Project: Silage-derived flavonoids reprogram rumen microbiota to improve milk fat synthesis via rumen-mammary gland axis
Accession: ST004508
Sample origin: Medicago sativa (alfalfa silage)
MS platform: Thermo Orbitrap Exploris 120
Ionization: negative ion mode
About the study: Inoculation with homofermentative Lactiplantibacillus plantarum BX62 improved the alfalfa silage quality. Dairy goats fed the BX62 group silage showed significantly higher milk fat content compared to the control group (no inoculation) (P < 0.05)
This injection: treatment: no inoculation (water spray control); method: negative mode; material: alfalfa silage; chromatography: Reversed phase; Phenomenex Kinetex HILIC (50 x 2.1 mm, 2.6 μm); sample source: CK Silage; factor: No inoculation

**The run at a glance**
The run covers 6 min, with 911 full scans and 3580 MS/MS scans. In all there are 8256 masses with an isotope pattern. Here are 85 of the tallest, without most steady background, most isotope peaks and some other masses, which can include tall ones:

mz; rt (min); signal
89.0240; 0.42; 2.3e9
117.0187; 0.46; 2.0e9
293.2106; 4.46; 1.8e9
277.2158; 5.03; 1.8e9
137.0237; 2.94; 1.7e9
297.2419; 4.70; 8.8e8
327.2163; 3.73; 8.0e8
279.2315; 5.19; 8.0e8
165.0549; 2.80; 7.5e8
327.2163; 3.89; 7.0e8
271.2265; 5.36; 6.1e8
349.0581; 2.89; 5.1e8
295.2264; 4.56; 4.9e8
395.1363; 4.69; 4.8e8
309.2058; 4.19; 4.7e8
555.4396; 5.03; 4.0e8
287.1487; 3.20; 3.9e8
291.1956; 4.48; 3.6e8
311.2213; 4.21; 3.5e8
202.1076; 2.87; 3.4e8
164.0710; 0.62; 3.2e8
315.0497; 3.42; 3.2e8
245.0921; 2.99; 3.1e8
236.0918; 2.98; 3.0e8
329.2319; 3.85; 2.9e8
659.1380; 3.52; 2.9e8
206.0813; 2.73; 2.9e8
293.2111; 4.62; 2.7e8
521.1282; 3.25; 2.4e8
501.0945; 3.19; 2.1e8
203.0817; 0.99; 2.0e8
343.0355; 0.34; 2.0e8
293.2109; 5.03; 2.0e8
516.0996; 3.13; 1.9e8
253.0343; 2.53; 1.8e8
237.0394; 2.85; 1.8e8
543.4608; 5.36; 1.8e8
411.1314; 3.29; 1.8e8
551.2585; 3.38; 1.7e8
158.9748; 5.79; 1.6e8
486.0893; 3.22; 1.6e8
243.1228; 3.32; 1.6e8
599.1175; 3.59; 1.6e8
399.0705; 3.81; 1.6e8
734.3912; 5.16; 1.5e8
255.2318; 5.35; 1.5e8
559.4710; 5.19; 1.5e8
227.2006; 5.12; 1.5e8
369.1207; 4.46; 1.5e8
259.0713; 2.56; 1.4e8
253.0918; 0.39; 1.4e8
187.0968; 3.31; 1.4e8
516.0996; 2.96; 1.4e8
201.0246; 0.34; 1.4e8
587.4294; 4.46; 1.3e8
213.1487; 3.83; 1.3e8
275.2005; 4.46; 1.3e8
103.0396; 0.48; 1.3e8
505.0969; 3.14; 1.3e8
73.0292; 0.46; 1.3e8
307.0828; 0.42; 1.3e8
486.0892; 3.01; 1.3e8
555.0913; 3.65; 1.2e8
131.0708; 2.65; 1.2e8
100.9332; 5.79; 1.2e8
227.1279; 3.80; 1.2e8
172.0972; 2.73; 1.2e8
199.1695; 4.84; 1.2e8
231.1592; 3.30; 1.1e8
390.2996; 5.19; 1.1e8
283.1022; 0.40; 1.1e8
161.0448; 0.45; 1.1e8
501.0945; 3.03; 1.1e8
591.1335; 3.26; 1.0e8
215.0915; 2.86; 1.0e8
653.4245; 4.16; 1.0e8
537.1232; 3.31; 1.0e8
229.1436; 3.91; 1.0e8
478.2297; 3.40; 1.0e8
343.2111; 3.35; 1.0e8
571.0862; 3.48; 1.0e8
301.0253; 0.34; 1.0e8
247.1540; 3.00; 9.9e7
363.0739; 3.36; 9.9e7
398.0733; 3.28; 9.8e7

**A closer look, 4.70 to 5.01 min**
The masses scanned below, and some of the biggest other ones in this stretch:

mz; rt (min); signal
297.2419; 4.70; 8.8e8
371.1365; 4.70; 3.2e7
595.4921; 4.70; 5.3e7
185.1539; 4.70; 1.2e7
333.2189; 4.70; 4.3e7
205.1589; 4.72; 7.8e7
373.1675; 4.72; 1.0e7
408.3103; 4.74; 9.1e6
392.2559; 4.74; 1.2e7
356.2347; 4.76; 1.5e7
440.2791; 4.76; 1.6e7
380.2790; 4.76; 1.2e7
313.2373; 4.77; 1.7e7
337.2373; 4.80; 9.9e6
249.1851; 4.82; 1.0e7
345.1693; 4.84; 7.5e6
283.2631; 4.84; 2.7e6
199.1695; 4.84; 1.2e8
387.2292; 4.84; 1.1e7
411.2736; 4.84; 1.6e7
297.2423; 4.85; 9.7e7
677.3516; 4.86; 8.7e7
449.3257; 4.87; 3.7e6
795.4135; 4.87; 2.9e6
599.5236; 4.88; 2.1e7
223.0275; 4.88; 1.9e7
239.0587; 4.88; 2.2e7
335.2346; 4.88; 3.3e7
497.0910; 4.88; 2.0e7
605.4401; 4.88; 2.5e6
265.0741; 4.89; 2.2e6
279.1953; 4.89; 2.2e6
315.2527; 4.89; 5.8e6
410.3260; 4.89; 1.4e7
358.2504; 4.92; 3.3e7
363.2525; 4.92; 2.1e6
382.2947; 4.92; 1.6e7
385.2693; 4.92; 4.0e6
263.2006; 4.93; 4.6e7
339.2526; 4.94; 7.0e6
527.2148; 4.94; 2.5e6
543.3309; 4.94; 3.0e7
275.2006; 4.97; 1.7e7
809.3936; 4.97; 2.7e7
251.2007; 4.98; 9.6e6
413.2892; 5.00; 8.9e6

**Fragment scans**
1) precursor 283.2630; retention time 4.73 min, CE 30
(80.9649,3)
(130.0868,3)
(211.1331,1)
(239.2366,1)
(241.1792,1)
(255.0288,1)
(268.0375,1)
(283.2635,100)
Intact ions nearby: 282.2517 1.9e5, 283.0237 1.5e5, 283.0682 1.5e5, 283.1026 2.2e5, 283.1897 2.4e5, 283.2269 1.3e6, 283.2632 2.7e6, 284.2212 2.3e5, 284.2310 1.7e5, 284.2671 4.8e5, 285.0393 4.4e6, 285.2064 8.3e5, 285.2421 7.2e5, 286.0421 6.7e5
Likely formula C18H36O2 ([M-H]-, ion C18H35O2-).

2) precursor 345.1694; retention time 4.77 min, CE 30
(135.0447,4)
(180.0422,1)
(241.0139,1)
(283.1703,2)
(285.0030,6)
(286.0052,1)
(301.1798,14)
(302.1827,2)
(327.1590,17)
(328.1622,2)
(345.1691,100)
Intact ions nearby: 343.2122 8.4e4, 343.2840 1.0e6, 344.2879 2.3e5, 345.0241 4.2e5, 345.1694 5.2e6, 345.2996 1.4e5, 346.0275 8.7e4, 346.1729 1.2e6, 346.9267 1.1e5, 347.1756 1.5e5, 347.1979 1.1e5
Likely formula C20H26O5 ([M-H]-, ion C20H25O5-). Confidence 0.98.

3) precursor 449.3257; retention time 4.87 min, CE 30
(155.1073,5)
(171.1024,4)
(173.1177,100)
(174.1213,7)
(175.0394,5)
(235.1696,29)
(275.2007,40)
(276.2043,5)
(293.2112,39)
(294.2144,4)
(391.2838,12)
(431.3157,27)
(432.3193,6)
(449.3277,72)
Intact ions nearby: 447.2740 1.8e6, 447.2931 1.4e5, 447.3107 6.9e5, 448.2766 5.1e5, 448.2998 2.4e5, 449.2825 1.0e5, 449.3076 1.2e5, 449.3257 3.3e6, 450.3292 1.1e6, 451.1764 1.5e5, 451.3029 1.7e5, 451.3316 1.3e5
Likely formula C27H46O5 ([M-H]-, ion C27H45O5-). Confidence 0.99.

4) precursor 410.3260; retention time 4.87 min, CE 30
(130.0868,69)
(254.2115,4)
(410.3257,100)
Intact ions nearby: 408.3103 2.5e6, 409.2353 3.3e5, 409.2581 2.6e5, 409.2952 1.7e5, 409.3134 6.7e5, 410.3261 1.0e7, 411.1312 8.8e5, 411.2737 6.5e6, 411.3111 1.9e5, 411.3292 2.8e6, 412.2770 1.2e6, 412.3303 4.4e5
Likely formula C24H45NO4 ([M-H]-, ion C24H44NO4-). Confidence 0.99. Likely class: Carboxylic acids and derivatives.

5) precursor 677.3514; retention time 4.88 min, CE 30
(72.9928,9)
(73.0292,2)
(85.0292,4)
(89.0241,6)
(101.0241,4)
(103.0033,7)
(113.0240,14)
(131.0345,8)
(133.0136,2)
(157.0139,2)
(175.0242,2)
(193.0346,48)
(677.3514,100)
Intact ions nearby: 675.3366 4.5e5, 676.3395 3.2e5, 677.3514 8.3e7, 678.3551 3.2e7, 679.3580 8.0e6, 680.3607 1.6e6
[M-H]- of C36H54O12. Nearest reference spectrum Medicagenic acid 3-O-b-D-glucuronide, CC1(C)CCC2(C(=O)O)CCC3(C)C(=CCC4C5(C)CC(O)C(OC6OC(C(=O)O)C(O)C(O)C6O)C(C)(C(=O)O)C5CCC43C)C2C1; the fit is partial, so an isomer is as likely. Compound class: Steroids and steroid derivatives.

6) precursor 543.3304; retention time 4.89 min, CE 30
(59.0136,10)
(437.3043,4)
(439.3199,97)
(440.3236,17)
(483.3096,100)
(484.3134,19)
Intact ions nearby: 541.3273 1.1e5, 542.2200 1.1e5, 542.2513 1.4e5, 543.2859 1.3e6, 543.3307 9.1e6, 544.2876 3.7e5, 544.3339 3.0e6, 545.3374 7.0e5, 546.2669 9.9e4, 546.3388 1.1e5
Composition C32H47O7-; not identified further. Confidence 0.99.

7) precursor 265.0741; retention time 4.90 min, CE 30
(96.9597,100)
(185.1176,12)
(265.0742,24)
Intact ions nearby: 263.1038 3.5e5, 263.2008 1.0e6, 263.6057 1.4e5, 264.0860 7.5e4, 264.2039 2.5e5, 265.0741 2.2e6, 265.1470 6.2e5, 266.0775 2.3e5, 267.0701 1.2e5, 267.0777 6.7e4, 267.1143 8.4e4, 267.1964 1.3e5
Neutral losses: SO3 to 185.1176. Likely formula C10H18O6S ([M-H]-, ion C10H17O6S-). Confidence 0.84.

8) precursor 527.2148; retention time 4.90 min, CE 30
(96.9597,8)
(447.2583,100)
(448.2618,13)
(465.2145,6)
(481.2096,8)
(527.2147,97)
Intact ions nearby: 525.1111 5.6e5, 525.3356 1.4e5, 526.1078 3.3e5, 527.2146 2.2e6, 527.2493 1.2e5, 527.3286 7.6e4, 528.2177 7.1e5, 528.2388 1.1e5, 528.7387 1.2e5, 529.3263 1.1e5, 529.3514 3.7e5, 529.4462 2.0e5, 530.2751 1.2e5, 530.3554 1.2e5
Composition C22H39O12S-; not identified further. Confidence 0.96. Likely class: Fatty Acyls.

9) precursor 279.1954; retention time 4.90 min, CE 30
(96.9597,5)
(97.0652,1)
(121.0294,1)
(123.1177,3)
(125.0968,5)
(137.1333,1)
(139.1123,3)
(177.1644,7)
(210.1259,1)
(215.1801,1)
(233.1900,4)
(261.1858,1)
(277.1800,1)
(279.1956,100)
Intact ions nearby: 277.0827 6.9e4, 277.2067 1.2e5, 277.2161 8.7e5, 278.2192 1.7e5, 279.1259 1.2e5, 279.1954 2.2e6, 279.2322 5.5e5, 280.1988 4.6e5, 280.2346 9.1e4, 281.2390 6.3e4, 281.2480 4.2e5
Composition C17H27O3-; not identified further. Confidence 0.99.

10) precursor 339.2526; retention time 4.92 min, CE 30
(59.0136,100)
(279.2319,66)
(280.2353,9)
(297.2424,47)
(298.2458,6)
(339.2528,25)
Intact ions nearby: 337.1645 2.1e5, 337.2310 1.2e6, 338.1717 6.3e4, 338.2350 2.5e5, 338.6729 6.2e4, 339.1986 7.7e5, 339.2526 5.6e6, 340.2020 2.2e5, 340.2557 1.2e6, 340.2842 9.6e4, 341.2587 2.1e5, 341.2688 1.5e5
Composition C20H35O4-; not identified further. Confidence 1.00. Likely class: Fatty Acyls.

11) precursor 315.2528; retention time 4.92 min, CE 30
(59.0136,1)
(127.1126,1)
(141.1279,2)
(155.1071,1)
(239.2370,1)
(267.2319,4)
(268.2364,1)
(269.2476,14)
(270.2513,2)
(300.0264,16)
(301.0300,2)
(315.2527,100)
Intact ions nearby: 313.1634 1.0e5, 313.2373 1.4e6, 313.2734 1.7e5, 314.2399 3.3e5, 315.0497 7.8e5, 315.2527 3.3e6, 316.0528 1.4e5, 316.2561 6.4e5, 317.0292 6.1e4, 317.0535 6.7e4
Neutral losses: CH2O2 to 269.2476. Composition C18H35O4-; not identified further. Confidence 1.00. Likely class: Fatty Acyls.

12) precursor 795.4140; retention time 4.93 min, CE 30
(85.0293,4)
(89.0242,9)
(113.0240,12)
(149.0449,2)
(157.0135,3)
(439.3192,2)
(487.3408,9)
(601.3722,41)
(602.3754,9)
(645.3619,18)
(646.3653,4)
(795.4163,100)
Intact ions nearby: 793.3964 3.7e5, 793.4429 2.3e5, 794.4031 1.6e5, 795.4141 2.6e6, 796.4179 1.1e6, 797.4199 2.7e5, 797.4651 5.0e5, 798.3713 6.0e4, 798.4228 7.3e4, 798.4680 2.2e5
Likely formula C41H64O15 ([M-H]-, ion C41H63O15-). Confidence 1.00.

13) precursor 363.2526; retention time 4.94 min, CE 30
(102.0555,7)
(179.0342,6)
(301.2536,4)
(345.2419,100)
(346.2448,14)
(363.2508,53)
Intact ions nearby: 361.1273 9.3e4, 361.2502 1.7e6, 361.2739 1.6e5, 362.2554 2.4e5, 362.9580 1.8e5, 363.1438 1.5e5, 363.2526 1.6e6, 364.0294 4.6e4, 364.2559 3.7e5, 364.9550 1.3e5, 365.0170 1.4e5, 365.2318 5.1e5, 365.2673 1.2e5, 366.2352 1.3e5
Likely formula C22H36O4 ([M-H]-, ion C22H35O4-). Confidence 0.96.
Ranked candidates for C22H36O4 [M-H]-:
- 16,16-dimethyl Prostaglandin A1, CCCCC(C)(C)C(O)C=CC1C=CC(=O)C1CCCCCCC(=O)O 0.19
- none of these 0.81

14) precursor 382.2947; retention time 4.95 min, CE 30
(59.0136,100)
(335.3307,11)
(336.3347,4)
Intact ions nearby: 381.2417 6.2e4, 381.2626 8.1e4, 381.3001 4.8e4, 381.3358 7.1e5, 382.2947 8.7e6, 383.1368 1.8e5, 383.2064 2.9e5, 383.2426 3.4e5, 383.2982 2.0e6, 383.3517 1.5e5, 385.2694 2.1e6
Likely formula C22H41NO4 ([M-H]-, ion C22H40NO4-). Confidence 0.71.

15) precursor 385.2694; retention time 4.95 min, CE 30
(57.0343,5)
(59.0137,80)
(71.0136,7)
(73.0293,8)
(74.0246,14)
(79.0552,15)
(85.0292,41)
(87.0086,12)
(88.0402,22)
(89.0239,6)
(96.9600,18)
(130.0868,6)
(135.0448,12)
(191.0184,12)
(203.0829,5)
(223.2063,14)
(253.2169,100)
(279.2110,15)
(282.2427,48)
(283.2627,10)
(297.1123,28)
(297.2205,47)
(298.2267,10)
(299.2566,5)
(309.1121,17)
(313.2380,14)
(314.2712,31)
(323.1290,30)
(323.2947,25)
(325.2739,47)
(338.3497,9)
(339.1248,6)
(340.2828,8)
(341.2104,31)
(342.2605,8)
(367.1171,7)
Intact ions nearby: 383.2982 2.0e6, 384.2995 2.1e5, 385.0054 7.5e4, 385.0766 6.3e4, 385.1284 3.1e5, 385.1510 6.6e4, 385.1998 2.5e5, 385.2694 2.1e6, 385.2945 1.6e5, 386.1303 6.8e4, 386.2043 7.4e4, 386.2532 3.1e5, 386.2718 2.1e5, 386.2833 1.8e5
Small ions: 88.0402 C3H6NO2-, 85.0292 C4H5O2-, 79.0552 C6H7-, 74.0246 C2H4NO2-, 59.0137 C2H3O2-. Candidate ion formulas, none certain: C20H37N2O5- 0.35. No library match.

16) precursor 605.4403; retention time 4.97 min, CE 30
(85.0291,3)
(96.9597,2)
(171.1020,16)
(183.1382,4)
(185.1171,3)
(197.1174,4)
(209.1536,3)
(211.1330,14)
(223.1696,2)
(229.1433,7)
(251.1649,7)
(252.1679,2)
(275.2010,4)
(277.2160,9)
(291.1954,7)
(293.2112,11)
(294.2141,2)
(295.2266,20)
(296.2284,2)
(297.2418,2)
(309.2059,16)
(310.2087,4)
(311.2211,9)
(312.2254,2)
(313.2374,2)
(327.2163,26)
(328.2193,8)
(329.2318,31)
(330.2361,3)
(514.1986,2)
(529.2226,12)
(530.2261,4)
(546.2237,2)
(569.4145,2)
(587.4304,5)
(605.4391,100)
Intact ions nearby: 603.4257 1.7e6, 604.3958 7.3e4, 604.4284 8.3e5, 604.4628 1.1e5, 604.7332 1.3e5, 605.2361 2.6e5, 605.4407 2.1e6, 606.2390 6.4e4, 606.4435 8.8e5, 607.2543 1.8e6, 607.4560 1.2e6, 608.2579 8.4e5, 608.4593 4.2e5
Best ion formula, uncertain: C36H61O7-. Confidence 0.56.

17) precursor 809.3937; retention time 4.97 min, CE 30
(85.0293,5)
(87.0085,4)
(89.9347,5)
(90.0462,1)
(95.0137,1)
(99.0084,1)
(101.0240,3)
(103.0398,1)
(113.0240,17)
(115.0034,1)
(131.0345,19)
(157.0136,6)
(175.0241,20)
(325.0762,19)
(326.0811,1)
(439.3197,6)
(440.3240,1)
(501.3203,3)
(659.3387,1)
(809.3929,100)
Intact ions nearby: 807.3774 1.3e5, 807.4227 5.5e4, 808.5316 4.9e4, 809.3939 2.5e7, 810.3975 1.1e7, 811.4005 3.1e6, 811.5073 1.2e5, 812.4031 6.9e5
Likely formula C41H62O16 ([M-H]-, ion C41H61O16-). Confidence 0.99.

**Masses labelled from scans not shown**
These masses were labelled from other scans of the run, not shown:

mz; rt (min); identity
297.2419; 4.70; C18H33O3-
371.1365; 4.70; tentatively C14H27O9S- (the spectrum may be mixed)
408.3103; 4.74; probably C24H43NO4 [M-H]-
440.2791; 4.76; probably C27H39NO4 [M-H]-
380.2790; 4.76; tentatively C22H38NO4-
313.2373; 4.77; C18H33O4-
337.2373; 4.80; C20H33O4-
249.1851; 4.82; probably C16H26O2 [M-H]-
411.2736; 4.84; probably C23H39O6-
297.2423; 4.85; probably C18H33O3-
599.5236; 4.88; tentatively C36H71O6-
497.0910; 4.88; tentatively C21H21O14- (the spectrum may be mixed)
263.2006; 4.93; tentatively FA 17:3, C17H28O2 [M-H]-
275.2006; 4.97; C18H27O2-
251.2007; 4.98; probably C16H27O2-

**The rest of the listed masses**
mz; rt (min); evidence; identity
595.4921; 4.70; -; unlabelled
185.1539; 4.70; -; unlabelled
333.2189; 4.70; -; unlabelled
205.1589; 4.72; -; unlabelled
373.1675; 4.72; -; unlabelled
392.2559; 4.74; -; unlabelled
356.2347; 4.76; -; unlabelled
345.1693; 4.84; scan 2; probably C20H26O5 [M-H]-
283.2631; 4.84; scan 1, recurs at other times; probably C18H36O2 [M-H]- (perhaps background, or a peak's tail)
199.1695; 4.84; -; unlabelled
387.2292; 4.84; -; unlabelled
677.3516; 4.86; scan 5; tentatively Medicagenic acid 3-O-b-D-glucuronide or an isomer, C36H54O12 [M-H]-
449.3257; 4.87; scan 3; probably C27H46O5 [M-H]-
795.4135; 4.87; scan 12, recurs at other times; probably C41H64O15 [M-H]- (perhaps background, or a peak's tail)
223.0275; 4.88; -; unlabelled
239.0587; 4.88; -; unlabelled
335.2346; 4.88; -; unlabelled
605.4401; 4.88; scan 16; tentatively C36H61O7-
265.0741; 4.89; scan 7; probably C10H18O6S [M-H]-
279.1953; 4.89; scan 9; C17H27O3-
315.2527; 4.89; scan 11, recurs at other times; C18H35O4- (perhaps background, or a peak's tail)
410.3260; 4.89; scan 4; probably C24H45NO4 [M-H]-
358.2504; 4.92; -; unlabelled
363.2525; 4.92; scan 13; probably C22H36O4 [M-H]-
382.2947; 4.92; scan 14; probably C22H41NO4 [M-H]-
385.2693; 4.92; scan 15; unlabelled
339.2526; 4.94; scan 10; C20H35O4-
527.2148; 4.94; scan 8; C22H39O12S-
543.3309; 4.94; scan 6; C32H47O7-
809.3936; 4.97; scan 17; probably C41H62O16 [M-H]-
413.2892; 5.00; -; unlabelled